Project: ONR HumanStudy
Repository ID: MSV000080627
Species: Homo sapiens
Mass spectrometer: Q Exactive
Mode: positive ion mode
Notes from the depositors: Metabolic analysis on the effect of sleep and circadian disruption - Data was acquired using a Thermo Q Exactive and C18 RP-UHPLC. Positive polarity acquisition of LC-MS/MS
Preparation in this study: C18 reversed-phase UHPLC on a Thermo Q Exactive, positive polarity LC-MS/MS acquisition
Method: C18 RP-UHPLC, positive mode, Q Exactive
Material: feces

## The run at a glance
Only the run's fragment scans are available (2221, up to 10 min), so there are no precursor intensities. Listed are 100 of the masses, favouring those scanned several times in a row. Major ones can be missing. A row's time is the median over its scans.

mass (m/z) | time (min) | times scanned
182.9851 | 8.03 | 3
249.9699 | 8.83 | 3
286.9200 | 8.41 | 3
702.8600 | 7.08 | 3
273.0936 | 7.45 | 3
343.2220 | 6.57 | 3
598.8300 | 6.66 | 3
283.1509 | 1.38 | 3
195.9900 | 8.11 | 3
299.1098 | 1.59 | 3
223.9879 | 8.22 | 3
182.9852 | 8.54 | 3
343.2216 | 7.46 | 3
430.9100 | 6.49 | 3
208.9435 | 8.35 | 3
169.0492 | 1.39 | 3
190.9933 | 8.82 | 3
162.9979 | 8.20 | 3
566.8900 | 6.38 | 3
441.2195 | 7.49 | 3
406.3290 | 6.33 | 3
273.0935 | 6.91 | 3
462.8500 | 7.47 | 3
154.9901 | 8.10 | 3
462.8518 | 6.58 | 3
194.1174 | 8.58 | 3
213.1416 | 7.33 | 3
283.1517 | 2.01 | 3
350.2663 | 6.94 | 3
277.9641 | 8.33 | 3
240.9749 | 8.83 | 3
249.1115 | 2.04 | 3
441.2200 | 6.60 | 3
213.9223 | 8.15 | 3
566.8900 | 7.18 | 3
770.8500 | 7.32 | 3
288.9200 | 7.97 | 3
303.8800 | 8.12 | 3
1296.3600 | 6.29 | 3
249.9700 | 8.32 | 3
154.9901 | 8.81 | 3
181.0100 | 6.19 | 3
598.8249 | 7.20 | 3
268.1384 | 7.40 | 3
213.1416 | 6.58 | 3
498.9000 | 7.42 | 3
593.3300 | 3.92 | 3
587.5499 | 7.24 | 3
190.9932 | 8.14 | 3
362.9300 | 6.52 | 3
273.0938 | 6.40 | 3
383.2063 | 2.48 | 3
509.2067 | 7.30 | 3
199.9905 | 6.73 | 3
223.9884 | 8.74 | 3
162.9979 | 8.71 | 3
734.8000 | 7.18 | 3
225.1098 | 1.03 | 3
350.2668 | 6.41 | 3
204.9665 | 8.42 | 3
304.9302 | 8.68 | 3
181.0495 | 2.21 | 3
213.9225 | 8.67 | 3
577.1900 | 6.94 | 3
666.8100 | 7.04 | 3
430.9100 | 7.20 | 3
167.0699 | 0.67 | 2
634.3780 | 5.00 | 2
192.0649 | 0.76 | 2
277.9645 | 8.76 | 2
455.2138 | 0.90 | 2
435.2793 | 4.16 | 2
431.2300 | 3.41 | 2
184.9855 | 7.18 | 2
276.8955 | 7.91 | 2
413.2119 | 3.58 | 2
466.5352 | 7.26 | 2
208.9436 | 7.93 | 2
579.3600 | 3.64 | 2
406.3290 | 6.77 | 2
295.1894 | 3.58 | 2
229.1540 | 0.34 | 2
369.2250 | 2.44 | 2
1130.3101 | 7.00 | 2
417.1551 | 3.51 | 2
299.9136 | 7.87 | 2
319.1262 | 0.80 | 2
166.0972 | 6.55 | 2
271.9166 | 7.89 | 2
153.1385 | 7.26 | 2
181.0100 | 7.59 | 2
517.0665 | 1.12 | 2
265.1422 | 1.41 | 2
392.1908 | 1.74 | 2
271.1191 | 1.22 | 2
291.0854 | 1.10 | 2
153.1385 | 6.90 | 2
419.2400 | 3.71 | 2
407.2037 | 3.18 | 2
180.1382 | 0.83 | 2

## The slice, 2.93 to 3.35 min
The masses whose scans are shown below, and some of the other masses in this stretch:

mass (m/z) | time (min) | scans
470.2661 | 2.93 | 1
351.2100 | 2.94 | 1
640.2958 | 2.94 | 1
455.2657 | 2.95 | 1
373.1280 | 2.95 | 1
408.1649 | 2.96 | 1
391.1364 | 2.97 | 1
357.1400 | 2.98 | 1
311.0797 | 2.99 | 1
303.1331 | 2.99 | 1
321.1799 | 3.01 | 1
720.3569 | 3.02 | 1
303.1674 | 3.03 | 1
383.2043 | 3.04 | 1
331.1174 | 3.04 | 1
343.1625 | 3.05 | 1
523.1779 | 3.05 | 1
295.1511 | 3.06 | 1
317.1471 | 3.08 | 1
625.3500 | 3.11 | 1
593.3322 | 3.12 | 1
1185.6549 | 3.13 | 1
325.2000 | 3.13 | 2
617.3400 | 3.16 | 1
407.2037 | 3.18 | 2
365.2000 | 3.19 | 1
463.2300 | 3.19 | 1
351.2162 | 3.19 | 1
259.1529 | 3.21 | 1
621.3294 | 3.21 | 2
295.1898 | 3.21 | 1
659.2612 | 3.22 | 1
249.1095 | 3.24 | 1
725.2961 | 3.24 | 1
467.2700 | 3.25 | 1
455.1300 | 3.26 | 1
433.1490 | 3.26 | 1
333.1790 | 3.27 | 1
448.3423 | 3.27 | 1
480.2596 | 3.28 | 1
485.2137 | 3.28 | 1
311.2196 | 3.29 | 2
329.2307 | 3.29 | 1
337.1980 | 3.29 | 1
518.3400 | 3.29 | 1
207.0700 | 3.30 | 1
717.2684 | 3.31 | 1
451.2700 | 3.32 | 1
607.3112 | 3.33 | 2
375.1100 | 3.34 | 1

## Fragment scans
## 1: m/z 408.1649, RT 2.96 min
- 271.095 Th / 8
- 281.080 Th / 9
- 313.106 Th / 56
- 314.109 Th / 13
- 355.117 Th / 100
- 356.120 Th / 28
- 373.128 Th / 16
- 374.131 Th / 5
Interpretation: Tentatively COc1cc(CCC(=O)O)cc(-c2cc(CCC(=O)O)cc(OC)c2O)c1O (C20H22O8, [M+NH4]+). Class: Phenylpropanoic acids.
Assigned peaks:
- 271.095 C16H15O4+
- 281.080 C17H13O4+
- 313.106 C18H17O5+
- 355.117 C20H19O6+ loss of 2 H2O + NH3
- 373.128 C20H21O7+ loss of H2O + NH3
Ranked candidates for C20H22O8 [M+NH4]+:
- COc1cc(CCC(=O)O)cc(-c2cc(CCC(=O)O)cc(OC)c2O)c1O, p=0.64
- something else, p=0.36

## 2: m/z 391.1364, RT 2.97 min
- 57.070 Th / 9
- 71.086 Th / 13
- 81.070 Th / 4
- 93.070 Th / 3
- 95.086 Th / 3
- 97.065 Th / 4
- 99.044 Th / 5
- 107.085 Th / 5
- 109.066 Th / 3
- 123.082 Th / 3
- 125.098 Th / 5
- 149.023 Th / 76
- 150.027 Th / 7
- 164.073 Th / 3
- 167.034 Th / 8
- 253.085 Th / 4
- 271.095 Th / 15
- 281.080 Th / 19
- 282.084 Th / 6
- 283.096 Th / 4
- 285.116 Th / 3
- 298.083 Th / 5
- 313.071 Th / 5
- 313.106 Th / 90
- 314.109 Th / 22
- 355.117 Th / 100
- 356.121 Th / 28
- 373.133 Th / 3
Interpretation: Appears at about the same time as scan 1, and together they fit one molecule, C20H22O8, as [M+NH4]+ there and [M+H]+ here. The ion is then C20H23O8+.
Assigned peaks:
- 57.070 C4H9+
- 71.086 C5H11+
- 81.070 C6H9+
- 97.065 C6H9O+
- 99.044 C5H7O2+
- 107.085 C8H11+
- 149.023 C8H5O3+
- 167.034 C8H7O4+
- 253.085 C16H13O3+
- 271.095 C16H15O4+
- 281.080 C17H13O4+
- 313.071 C17H13O6+
- 313.106 C18H17O5+ loss of C2H6O3
- 355.117 C20H19O6+ loss of 2 H2O

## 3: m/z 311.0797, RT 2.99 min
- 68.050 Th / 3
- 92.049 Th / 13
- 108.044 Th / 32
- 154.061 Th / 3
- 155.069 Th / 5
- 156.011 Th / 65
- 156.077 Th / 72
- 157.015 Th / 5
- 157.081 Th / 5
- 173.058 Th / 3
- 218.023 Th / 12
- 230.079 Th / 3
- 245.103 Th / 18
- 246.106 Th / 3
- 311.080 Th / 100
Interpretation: Neutral formula C12H14N4O4S ([M+H]+); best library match Sulfadimethoxine, SMILES COc1cc(NS(=O)(=O)c2ccc(N)cc2)nc(OC)n1. Could also be Sulfadoxine (COc1ncnc(NS(=O)(=O)c2ccc(N)cc2)c1OC).
Assigned peaks:
- 92.049 C6H6N+
- 108.044 C6H6NO+
- 154.061 C6H8N3O2+
- 156.011 C6H6NO2S+
- 156.077 C6H10N3O2+
- 218.023 C6H8N3O4S+ loss of C6H7N
- 245.103 C12H13N4O2+ loss of H2O2S
- 311.080 C12H15N4O4S+ precursor

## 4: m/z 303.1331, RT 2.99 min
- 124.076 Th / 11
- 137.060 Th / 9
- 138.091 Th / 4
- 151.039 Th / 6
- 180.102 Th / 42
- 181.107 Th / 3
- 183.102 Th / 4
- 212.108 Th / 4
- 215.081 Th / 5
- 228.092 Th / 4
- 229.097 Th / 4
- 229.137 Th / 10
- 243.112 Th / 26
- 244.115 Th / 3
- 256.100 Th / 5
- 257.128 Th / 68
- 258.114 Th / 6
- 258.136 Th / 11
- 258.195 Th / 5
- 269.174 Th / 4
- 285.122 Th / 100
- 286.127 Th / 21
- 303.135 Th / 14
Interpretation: The ion is C16H19N2O4+.
Assigned peaks:
- 124.076 C7H10NO+
- 137.060 C8H9O2+
- 151.039 C8H7O3+
- 180.102 C10H14NO2+
- 183.102 C10H15O3+
- 215.081 C12H11N2O2+ loss of C4H8O2
- 229.097 C13H13N2O2+ loss of C3H6O2
- 243.112 C14H15N2O2+ loss of C2H4O2
- 257.128 C15H17N2O2+ loss of CH2O2
- 258.114 C15H16NO3+ loss of CH3NO
- 258.136 C15H18N2O2+•
- 285.122 C16H17N2O3+ loss of H2O
- 303.135 C16H19N2O4+ precursor

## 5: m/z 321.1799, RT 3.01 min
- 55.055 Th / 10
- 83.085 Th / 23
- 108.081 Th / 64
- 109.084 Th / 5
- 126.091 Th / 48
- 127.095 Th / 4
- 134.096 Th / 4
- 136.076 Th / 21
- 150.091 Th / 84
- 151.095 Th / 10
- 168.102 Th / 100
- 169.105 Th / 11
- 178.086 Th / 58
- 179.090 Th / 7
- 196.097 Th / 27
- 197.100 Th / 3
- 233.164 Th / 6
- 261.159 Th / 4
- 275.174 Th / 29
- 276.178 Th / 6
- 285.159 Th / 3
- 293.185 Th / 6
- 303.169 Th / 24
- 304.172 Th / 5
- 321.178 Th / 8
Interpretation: Likely formula C17H24N2O4 ([M+H]+, ion C17H25N2O4+).
Assigned peaks:
- 55.055 C4H7+
- 83.085 C6H11+
- 108.081 C7H10N+
- 126.091 C7H12NO+
- 134.096 C9H12N+
- 136.076 C8H10NO+
- 150.091 C9H12NO+
- 168.102 C9H14NO2+
- 178.086 C10H12NO2+
- 196.097 C10H14NO3+
- 233.164 C14H21N2O+ loss of C3H4O3
- 275.174 C16H23N2O2+ loss of CH2O2
- 293.185 C16H25N2O3+ loss of CO
- 303.169 C17H23N2O3+ loss of H2O
- 321.178 C17H25N2O4+ precursor

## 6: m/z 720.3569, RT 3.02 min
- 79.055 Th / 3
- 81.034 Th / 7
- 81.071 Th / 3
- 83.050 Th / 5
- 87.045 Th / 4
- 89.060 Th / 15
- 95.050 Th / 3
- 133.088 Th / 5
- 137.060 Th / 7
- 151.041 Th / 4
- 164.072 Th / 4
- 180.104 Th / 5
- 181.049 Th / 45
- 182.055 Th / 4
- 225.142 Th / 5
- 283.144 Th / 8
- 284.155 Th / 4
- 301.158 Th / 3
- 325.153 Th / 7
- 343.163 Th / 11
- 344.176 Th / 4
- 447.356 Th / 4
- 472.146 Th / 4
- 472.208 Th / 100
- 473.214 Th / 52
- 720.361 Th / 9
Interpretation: By mass alone: 89.060 C4H9O2+, 81.034 C5H5O+.

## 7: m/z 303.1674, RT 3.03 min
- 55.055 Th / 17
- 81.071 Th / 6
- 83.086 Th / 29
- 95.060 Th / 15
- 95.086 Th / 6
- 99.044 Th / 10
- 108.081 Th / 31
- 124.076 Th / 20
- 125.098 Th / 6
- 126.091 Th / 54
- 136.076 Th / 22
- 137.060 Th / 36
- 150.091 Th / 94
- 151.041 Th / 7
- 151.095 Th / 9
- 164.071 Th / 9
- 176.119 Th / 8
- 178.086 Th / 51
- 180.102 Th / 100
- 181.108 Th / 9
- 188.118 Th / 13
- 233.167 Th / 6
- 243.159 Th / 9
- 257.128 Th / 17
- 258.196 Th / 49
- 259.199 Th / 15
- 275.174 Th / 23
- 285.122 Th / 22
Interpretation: Appears at about the same time as scan 5, and together they fit one molecule, C17H24N2O4, as [M+H]+ there and [M+H-H2O]+ here. That would make the ion C17H23N2O3+.
Assigned peaks:
- 55.055 C4H7+
- 81.071 C6H9+
- 83.086 C6H11+
- 95.060 C5H7N2+
- 95.086 C7H11+
- 99.044 C5H7O2+
- 108.081 C7H10N+
- 124.076 C7H10NO+
- 126.091 C7H12NO+
- 136.076 C8H10NO+
- 137.060 C8H9O2+
- 150.091 C9H12NO+
- 164.071 C9H10NO2+
- 178.086 C10H12NO2+
- 180.102 C10H14NO2+
- 188.118 C13H16O+•
- 257.128 C15H17N2O2+ loss of C2H6O
- 275.174 C16H23N2O2+ loss of CO

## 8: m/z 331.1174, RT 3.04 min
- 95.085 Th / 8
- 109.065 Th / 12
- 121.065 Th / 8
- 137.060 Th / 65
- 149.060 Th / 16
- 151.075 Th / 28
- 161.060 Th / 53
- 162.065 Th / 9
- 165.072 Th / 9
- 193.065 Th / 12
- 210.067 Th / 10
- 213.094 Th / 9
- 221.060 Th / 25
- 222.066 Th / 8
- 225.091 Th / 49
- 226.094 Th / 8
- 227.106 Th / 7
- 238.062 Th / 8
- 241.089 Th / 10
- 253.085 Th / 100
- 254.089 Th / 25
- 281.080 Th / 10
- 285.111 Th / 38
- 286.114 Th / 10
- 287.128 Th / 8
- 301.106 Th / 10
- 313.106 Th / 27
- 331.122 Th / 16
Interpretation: Likely formula C18H18O6 ([M+H]+, ion C18H19O6+).
Assigned peaks:
- 95.085 C7H11+
- 109.065 C7H9O+
- 121.065 C8H9O+
- 137.060 C8H9O2+
- 149.060 C9H9O2+
- 151.075 C9H11O2+
- 161.060 C10H9O2+
- 193.065 C14H9O+
- 221.060 C15H9O2+
- 225.091 C15H13O2+
- 227.106 C15H15O2+
- 253.085 C16H13O3+ loss of C2H6O3
- 281.080 C17H13O4+
- 285.111 C17H17O4+ loss of CH2O2
- 287.128 C17H19O4+ loss of CO2
- 301.106 C17H17O5+ loss of CH2O
- 313.106 C18H17O5+ loss of H2O
Ranked candidates for C18H18O6 [M+H]+:
- Ficusal, COc1cc(C2Oc3c(OC)cc(C=O)cc3C2CO)ccc1O, p=0.34
- COc1cc(O)cc(C2Oc3c(OC)cc(C=O)cc3C2CO)c1, p=0.05
- 3,4-bis(4-hydroxy-3-methoxyphenyl)oxolan-2-one, COc1cc(C2COC(=O)C2c2ccc(O)c(OC)c2)ccc1O, p=0.05
- something else, p=0.56

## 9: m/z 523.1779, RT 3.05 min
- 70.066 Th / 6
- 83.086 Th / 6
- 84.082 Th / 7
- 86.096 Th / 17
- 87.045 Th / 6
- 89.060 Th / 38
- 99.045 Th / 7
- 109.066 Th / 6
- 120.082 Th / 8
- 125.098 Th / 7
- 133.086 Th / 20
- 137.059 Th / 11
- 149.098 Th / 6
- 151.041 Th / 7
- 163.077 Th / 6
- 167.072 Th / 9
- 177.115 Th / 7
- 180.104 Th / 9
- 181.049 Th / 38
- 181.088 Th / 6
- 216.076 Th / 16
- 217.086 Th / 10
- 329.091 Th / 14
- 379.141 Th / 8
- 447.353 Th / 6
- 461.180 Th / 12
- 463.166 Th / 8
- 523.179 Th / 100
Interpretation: By mass alone: 109.066 C7H9O+, 99.045 C5H7O2+, 89.060 C4H9O2+, 87.045 C4H7O2+, 86.096 C5H12N+, 84.082 C5H10N+, 83.086 C6H11+, 70.066 C4H8N+. Possible markers: 89.060 (polyethylene glycol unit), 86.096 (leucine or isoleucine immonium), 84.082 (lysine or pipecolate immonium).

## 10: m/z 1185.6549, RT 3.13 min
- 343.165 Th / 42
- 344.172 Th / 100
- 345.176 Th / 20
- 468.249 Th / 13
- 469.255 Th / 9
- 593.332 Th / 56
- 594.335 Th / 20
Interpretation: Likely formula C33H44N4O6 ([2M+H]+, ion C66H89N8O12+). Class: Tetrapyrroles and derivatives. This ion alone may not settle the call.

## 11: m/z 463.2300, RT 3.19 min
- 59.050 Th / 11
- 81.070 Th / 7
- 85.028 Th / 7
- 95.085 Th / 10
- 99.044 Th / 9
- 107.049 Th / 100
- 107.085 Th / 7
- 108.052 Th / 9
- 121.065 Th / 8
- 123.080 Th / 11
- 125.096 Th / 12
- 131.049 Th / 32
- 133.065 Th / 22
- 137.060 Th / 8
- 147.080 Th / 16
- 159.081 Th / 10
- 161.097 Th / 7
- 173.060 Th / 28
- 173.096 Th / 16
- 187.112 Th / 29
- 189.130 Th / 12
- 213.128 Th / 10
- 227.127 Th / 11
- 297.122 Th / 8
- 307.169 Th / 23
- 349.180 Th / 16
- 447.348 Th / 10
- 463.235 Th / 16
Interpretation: C25H34O8, [M+H]+: 2-[1,7-bis(4-hydroxyphenyl)heptan-3-yloxy]-6-(hydroxymethyl)oxane-3,4,5-triol or an isomer (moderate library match). OCC1OC(OC(CCCCc2ccc(O)cc2)CCc2ccc(O)cc2)C(O)C(O)C1O. Compound class: Phenylpropanoids and polyketides > Diarylheptanoids.
Assigned peaks:
- 85.028 C4H5O2+
- 107.049 C7H7O+
- 121.065 C8H9O+
- 131.049 C9H7O+
- 133.065 C9H9O+
- 147.080 C10H11O+
- 159.081 C11H11O+
- 161.097 C11H13O+
- 173.060 C11H9O2+
- 173.096 C12H13O+
- 187.112 C13H15O+
- 213.128 C15H17O+
- 349.180 C23H25O3+
- 463.235 C25H35O8+ precursor

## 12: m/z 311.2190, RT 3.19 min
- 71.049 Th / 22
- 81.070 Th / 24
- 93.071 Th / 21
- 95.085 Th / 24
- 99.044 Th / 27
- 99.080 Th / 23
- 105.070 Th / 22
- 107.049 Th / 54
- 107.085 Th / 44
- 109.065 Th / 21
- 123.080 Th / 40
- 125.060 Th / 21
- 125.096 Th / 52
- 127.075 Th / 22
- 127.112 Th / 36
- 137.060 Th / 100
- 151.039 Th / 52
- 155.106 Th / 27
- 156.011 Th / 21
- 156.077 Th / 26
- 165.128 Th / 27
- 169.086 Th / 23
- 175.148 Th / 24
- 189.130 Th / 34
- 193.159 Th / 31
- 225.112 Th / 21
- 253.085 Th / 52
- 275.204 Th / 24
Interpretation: The ion is C18H31O4+.
Assigned peaks:
- 71.049 C4H7O+
- 81.070 C6H9+
- 93.071 C7H9+
- 95.085 C7H11+
- 99.044 C5H7O2+
- 99.080 C6H11O+
- 105.070 C8H9+
- 107.049 C7H7O+
- 107.085 C8H11+
- 109.065 C7H9O+
- 125.060 C7H9O2+
- 127.075 C7H11O2+
- 127.112 C8H15O+
- 137.060 C8H9O2+
- 151.039 C8H7O3+
- 155.106 C9H15O2+
- 165.128 C11H17O+
- 169.086 C9H13O3+
- 175.148 C13H19+
- 193.159 C13H21O+
- 225.112 C12H17O4+ loss of C6H14

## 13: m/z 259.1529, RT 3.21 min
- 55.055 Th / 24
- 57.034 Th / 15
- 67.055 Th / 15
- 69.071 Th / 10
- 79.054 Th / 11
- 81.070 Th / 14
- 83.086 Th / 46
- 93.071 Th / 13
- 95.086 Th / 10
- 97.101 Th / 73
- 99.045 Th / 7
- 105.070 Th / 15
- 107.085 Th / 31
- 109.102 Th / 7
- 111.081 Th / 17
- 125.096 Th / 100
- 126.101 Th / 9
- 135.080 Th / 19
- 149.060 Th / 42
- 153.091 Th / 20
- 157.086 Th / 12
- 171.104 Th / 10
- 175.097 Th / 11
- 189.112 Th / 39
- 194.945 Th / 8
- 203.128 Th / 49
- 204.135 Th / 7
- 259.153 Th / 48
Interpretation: Likely formula C13H22O5 ([M+H]+, ion C13H23O5+).
Assigned peaks:
- 55.055 C4H7+
- 57.034 C3H5O+
- 67.055 C5H7+
- 69.071 C5H9+
- 79.054 C6H7+
- 81.070 C6H9+
- 83.086 C6H11+
- 93.071 C7H9+
- 95.086 C7H11+
- 97.101 C7H13+
- 99.045 C5H7O2+
- 105.070 C8H9+
- 107.085 C8H11+
- 109.102 C8H13+
- 111.081 C7H11O+
- 135.080 C9H11O+
- 153.091 C9H13O2+
- 157.086 C8H13O3+
- 175.097 C8H15O4+ loss of C5H8O
- 189.112 C9H17O4+ loss of C4H6O
- 203.128 C10H19O4+ loss of C3H4O
- 259.153 C13H23O5+ precursor
Ranked candidates for C13H22O5 [M+H]+:
- COC(=O)CCCCCCCC(=O)OCC1CO1 (in silico), p=0.05
- 9-[(3-methyloxiran-2-yl)methoxy]-9-oxononanoic acid, CC1OC1COC(=O)CCCCCCCC(=O)O, p=0.04
- 10-(oxiran-2-ylmethoxy)-10-oxodecanoic acid, O=C(O)CCCCCCCCC(=O)OCC1CO1, p=0.03
- something else, p=0.88

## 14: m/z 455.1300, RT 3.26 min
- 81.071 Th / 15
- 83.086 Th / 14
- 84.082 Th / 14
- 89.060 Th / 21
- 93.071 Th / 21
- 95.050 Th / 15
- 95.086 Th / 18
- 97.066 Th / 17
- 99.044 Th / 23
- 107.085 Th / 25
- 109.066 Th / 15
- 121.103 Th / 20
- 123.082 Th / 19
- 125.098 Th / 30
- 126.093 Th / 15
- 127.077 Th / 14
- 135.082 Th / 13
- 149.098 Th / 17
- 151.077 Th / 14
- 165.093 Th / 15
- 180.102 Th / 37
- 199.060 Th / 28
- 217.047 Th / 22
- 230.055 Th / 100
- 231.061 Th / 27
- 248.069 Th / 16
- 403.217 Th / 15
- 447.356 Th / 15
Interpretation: By mass alone: 109.066 C7H9O+, 107.085 C8H11+, 97.066 C6H9O+, 95.086 C7H11+, 95.050 C6H7O+, 93.071 C7H9+, 89.060 C4H9O2+, 84.082 C5H10N+, 83.086 C6H11+, 81.071 C6H9+. Possible markers: 89.060 (polyethylene glycol unit).

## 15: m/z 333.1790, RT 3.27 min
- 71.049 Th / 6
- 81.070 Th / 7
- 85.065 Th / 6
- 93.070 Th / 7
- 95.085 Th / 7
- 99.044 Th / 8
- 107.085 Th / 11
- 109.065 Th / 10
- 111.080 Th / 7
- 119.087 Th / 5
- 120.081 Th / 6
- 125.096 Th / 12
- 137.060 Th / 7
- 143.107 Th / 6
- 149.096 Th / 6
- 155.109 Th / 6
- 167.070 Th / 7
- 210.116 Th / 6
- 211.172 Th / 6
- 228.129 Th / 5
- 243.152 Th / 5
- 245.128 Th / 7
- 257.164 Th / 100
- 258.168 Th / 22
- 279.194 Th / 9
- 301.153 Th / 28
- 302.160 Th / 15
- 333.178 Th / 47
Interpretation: Likely formula C18H24N2O4 ([M+H]+, ion C18H25N2O4+). This scan alone may not settle the call.
Assigned peaks:
- 71.049 C4H7O+
- 81.070 C6H9+
- 85.065 C5H9O+
- 93.070 C7H9+
- 95.085 C7H11+
- 99.044 C5H7O2+
- 107.085 C8H11+
- 109.065 C7H9O+
- 111.080 C7H11O+
- 120.081 C8H10N+
- 137.060 C8H9O2+
- 143.107 C8H15O2+
- 149.096 C10H13O+
- 167.070 C9H11O3+
- 245.128 C14H17N2O2+ loss of C4H8O2
- 257.164 C16H21N2O+ loss of C2H4O3
- 301.153 C17H21N2O3+ loss of CH4O
- 333.178 C18H25N2O4+ precursor

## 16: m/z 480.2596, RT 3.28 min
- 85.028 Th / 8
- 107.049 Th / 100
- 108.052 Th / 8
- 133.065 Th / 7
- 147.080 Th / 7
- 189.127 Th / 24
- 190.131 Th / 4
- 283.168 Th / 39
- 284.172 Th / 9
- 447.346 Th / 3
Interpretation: Level 2: 2-[1,7-bis(4-hydroxyphenyl)heptan-3-yloxy]-6-(hydroxymethyl)oxane-3,4,5-triol | C25H34O8 | [M+NH4]+ | C(CCCc1ccc(O)cc1)C(CCc1ccc(O)cc1)OC1OC(CO)C(O)C(O)C1O Isomers are not excluded.
Assigned peaks:
- 85.028 C4H5O2+
- 107.049 C7H7O+
- 133.065 C9H9O+
- 147.080 C10H11O+
- 189.127 C13H17O+
- 283.168 C19H23O2+

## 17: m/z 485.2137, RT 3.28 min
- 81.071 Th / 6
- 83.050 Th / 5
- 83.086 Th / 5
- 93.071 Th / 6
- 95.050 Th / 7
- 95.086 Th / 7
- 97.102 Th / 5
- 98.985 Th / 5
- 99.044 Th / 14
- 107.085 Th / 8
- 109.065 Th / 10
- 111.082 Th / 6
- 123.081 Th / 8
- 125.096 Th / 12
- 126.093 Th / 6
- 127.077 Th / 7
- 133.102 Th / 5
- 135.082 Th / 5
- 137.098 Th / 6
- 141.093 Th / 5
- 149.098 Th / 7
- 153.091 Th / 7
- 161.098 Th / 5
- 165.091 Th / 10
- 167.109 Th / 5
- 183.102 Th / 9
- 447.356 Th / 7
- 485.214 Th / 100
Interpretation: Comes out with scan 16, and together they fit one molecule, C25H34O8, as [M+NH4]+ there and [M+Na]+ here. From this scan alone: By mass alone: 111.082 C7H11O+, 107.085 C8H11+, 97.102 C7H13+, 95.086 C7H11+, 95.050 C6H7O+, 93.071 C7H9+, 83.086 C6H11+, 83.050 C5H7O+, 81.071 C6H9+.

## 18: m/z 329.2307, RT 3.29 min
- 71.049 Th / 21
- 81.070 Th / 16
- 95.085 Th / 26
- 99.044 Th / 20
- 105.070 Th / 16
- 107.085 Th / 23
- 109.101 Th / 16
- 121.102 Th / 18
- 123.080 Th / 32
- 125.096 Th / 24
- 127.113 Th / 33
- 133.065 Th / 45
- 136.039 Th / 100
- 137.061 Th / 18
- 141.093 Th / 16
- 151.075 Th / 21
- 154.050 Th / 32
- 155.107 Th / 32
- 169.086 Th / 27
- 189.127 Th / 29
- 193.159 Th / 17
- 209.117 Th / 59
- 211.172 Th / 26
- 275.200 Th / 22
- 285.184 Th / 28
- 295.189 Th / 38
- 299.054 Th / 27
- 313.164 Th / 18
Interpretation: Likely formula C18H32O5 ([M+H]+, ion C18H33O5+). This scan alone may not settle the call.
Assigned peaks:
- 71.049 C4H7O+
- 81.070 C6H9+
- 95.085 C7H11+
- 99.044 C5H7O2+
- 105.070 C8H9+
- 107.085 C8H11+
- 109.101 C8H13+
- 133.065 C9H9O+
- 151.075 C9H11O2+
- 155.107 C9H15O2+
- 169.086 C9H13O3+
- 193.159 C13H21O+
- 275.200 C18H27O2+ loss of 3 H2O
- 295.189 C17H27O4+

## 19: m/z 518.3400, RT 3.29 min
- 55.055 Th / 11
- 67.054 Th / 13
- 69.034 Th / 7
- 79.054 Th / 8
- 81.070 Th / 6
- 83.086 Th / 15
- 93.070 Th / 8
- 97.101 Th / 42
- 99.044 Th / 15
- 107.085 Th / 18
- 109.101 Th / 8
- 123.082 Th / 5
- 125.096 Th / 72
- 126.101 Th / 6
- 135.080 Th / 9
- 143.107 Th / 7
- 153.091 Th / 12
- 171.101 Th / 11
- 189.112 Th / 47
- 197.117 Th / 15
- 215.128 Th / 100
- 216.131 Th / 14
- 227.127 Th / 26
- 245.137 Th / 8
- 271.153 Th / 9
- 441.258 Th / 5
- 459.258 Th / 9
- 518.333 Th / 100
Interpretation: By mass alone: 109.101 C8H13+, 107.085 C8H11+, 97.101 C7H13+, 93.070 C7H9+, 83.086 C6H11+, 81.070 C6H9+, 79.054 C6H7+, 67.054 C5H7+, 55.055 C4H7+.

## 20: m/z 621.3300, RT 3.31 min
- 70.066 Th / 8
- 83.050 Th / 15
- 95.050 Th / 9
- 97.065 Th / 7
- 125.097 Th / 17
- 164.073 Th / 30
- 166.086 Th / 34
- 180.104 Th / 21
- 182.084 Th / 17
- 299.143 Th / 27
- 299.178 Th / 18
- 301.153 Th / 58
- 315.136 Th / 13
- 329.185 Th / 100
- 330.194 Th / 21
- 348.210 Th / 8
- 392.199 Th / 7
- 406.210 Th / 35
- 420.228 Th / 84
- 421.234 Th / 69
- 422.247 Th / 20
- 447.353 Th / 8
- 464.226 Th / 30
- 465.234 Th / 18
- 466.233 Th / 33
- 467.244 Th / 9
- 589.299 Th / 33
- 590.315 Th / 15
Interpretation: By mass alone: 97.065 C6H9O+, 95.050 C6H7O+, 83.050 C5H7O+, 70.066 C4H8N+.

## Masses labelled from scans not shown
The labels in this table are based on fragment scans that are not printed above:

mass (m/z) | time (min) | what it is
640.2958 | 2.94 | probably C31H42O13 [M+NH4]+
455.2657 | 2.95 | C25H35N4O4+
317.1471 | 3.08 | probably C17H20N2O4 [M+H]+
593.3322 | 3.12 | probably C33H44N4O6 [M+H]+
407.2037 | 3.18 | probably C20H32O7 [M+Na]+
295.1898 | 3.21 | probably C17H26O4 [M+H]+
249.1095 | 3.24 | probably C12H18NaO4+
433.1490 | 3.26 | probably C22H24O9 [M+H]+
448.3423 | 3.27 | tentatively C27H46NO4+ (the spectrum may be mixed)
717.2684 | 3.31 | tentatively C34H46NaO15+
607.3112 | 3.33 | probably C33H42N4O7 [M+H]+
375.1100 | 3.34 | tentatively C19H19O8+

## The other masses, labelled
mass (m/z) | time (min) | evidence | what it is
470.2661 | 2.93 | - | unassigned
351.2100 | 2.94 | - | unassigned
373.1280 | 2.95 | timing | probably [M+H-H2O]+ of the molecule that gives 408.1649 (C20H22O8)
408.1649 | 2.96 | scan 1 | tentatively COc1cc(CCC(=O)O)cc(-c2cc(CCC(=O)O)cc(OC)c2O)c1O, C20H22O8 [M+NH4]+
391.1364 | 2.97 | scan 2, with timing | probably [M+H]+ of the molecule that gives 408.1649 (C20H22O8)
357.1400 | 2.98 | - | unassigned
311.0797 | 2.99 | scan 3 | putatively Sulfadimethoxine or an isomer, C12H14N4O4S [M+H]+, often an added standard
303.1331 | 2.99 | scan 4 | C16H19N2O4+
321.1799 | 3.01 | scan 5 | probably C17H24N2O4 [M+H]+
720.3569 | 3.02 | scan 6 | unassigned
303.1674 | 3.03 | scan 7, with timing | probably [M+H-H2O]+ of the molecule that gives 321.1799 (C17H24N2O4)
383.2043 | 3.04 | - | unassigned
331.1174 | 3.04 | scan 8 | probably C18H18O6 [M+H]+
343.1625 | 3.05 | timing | probably [M+Na]+ of the molecule that gives 321.1799 (C17H24N2O4)
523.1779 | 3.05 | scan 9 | unassigned
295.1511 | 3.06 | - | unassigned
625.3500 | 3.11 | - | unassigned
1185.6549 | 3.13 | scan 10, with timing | probably [2M+H]+ of the molecule that gives 593.3322 (C33H44N4O6)
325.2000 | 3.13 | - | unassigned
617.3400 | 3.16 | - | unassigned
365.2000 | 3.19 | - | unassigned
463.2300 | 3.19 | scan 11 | tentatively 2-[1,7-bis(4-hydroxyphenyl)heptan-3-yloxy]-6-(hydroxymethyl)oxane-3,4,5-triol or an isomer, C25H34O8 [M+H]+
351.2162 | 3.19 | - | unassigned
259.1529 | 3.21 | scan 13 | probably C13H22O5 [M+H]+
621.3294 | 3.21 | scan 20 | unassigned
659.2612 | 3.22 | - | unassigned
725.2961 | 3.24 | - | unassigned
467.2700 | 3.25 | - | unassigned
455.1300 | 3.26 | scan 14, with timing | probably [M+Na]+ of the molecule that gives 433.1490 (C22H24O9)
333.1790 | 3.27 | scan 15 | probably C18H24N2O4 [M+H]+
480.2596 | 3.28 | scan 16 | putatively 2-[1,7-bis(4-hydroxyphenyl)heptan-3-yloxy]-6-(hydroxymethyl)oxane-3,4,5-triol or an isomer, C25H34O8 [M+NH4]+
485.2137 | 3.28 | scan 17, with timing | probably [M+Na]+ of the molecule that gives 480.2596 (C25H34O8)
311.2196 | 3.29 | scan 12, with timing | probably [M+H-H2O]+ of the molecule that gives 329.2307 (C18H32O5)
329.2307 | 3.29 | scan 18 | probably C18H32O5 [M+H]+
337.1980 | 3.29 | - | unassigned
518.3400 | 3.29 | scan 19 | unassigned
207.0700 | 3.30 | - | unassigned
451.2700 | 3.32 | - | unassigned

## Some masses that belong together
- At 2.96 min, 3 masses probably come from one molecule, tentatively COc1cc(CCC(=O)O)cc(-c2cc(CCC(=O)O)cc(OC)c2O)c1O (C20H22O8): 408.1649 [M+NH4]+, 391.1364 [M+H]+ and 373.1280 [M+H-H2O]+.
- At 3.01 min, 3 masses probably come from one molecule, C17H24N2O4: 321.1799 [M+H]+, 343.1625 [M+Na]+ and 303.1674 [M+H-H2O]+.
- At 3.12 min, 2 masses probably come from one molecule, C33H44N4O6: 593.3322 [M+H]+ and 1185.6549 [2M+H]+.
- At 3.26 min, 2 masses probably come from one molecule, C22H24O9: 433.1490 [M+H]+ and 455.1300 [M+Na]+.
- At 3.28 min, 2 masses probably come from one molecule, putatively 2-[1,7-bis(4-hydroxyphenyl)heptan-3-yloxy]-6-(hydroxymethyl)oxane-3,4,5-triol or an isomer (C25H34O8): 480.2596 [M+NH4]+ and 485.2137 [M+Na]+.
- At 3.29 min, 2 masses probably come from one molecule, C18H32O5: 329.2307 [M+H]+ and 311.2196 [M+H-H2O]+.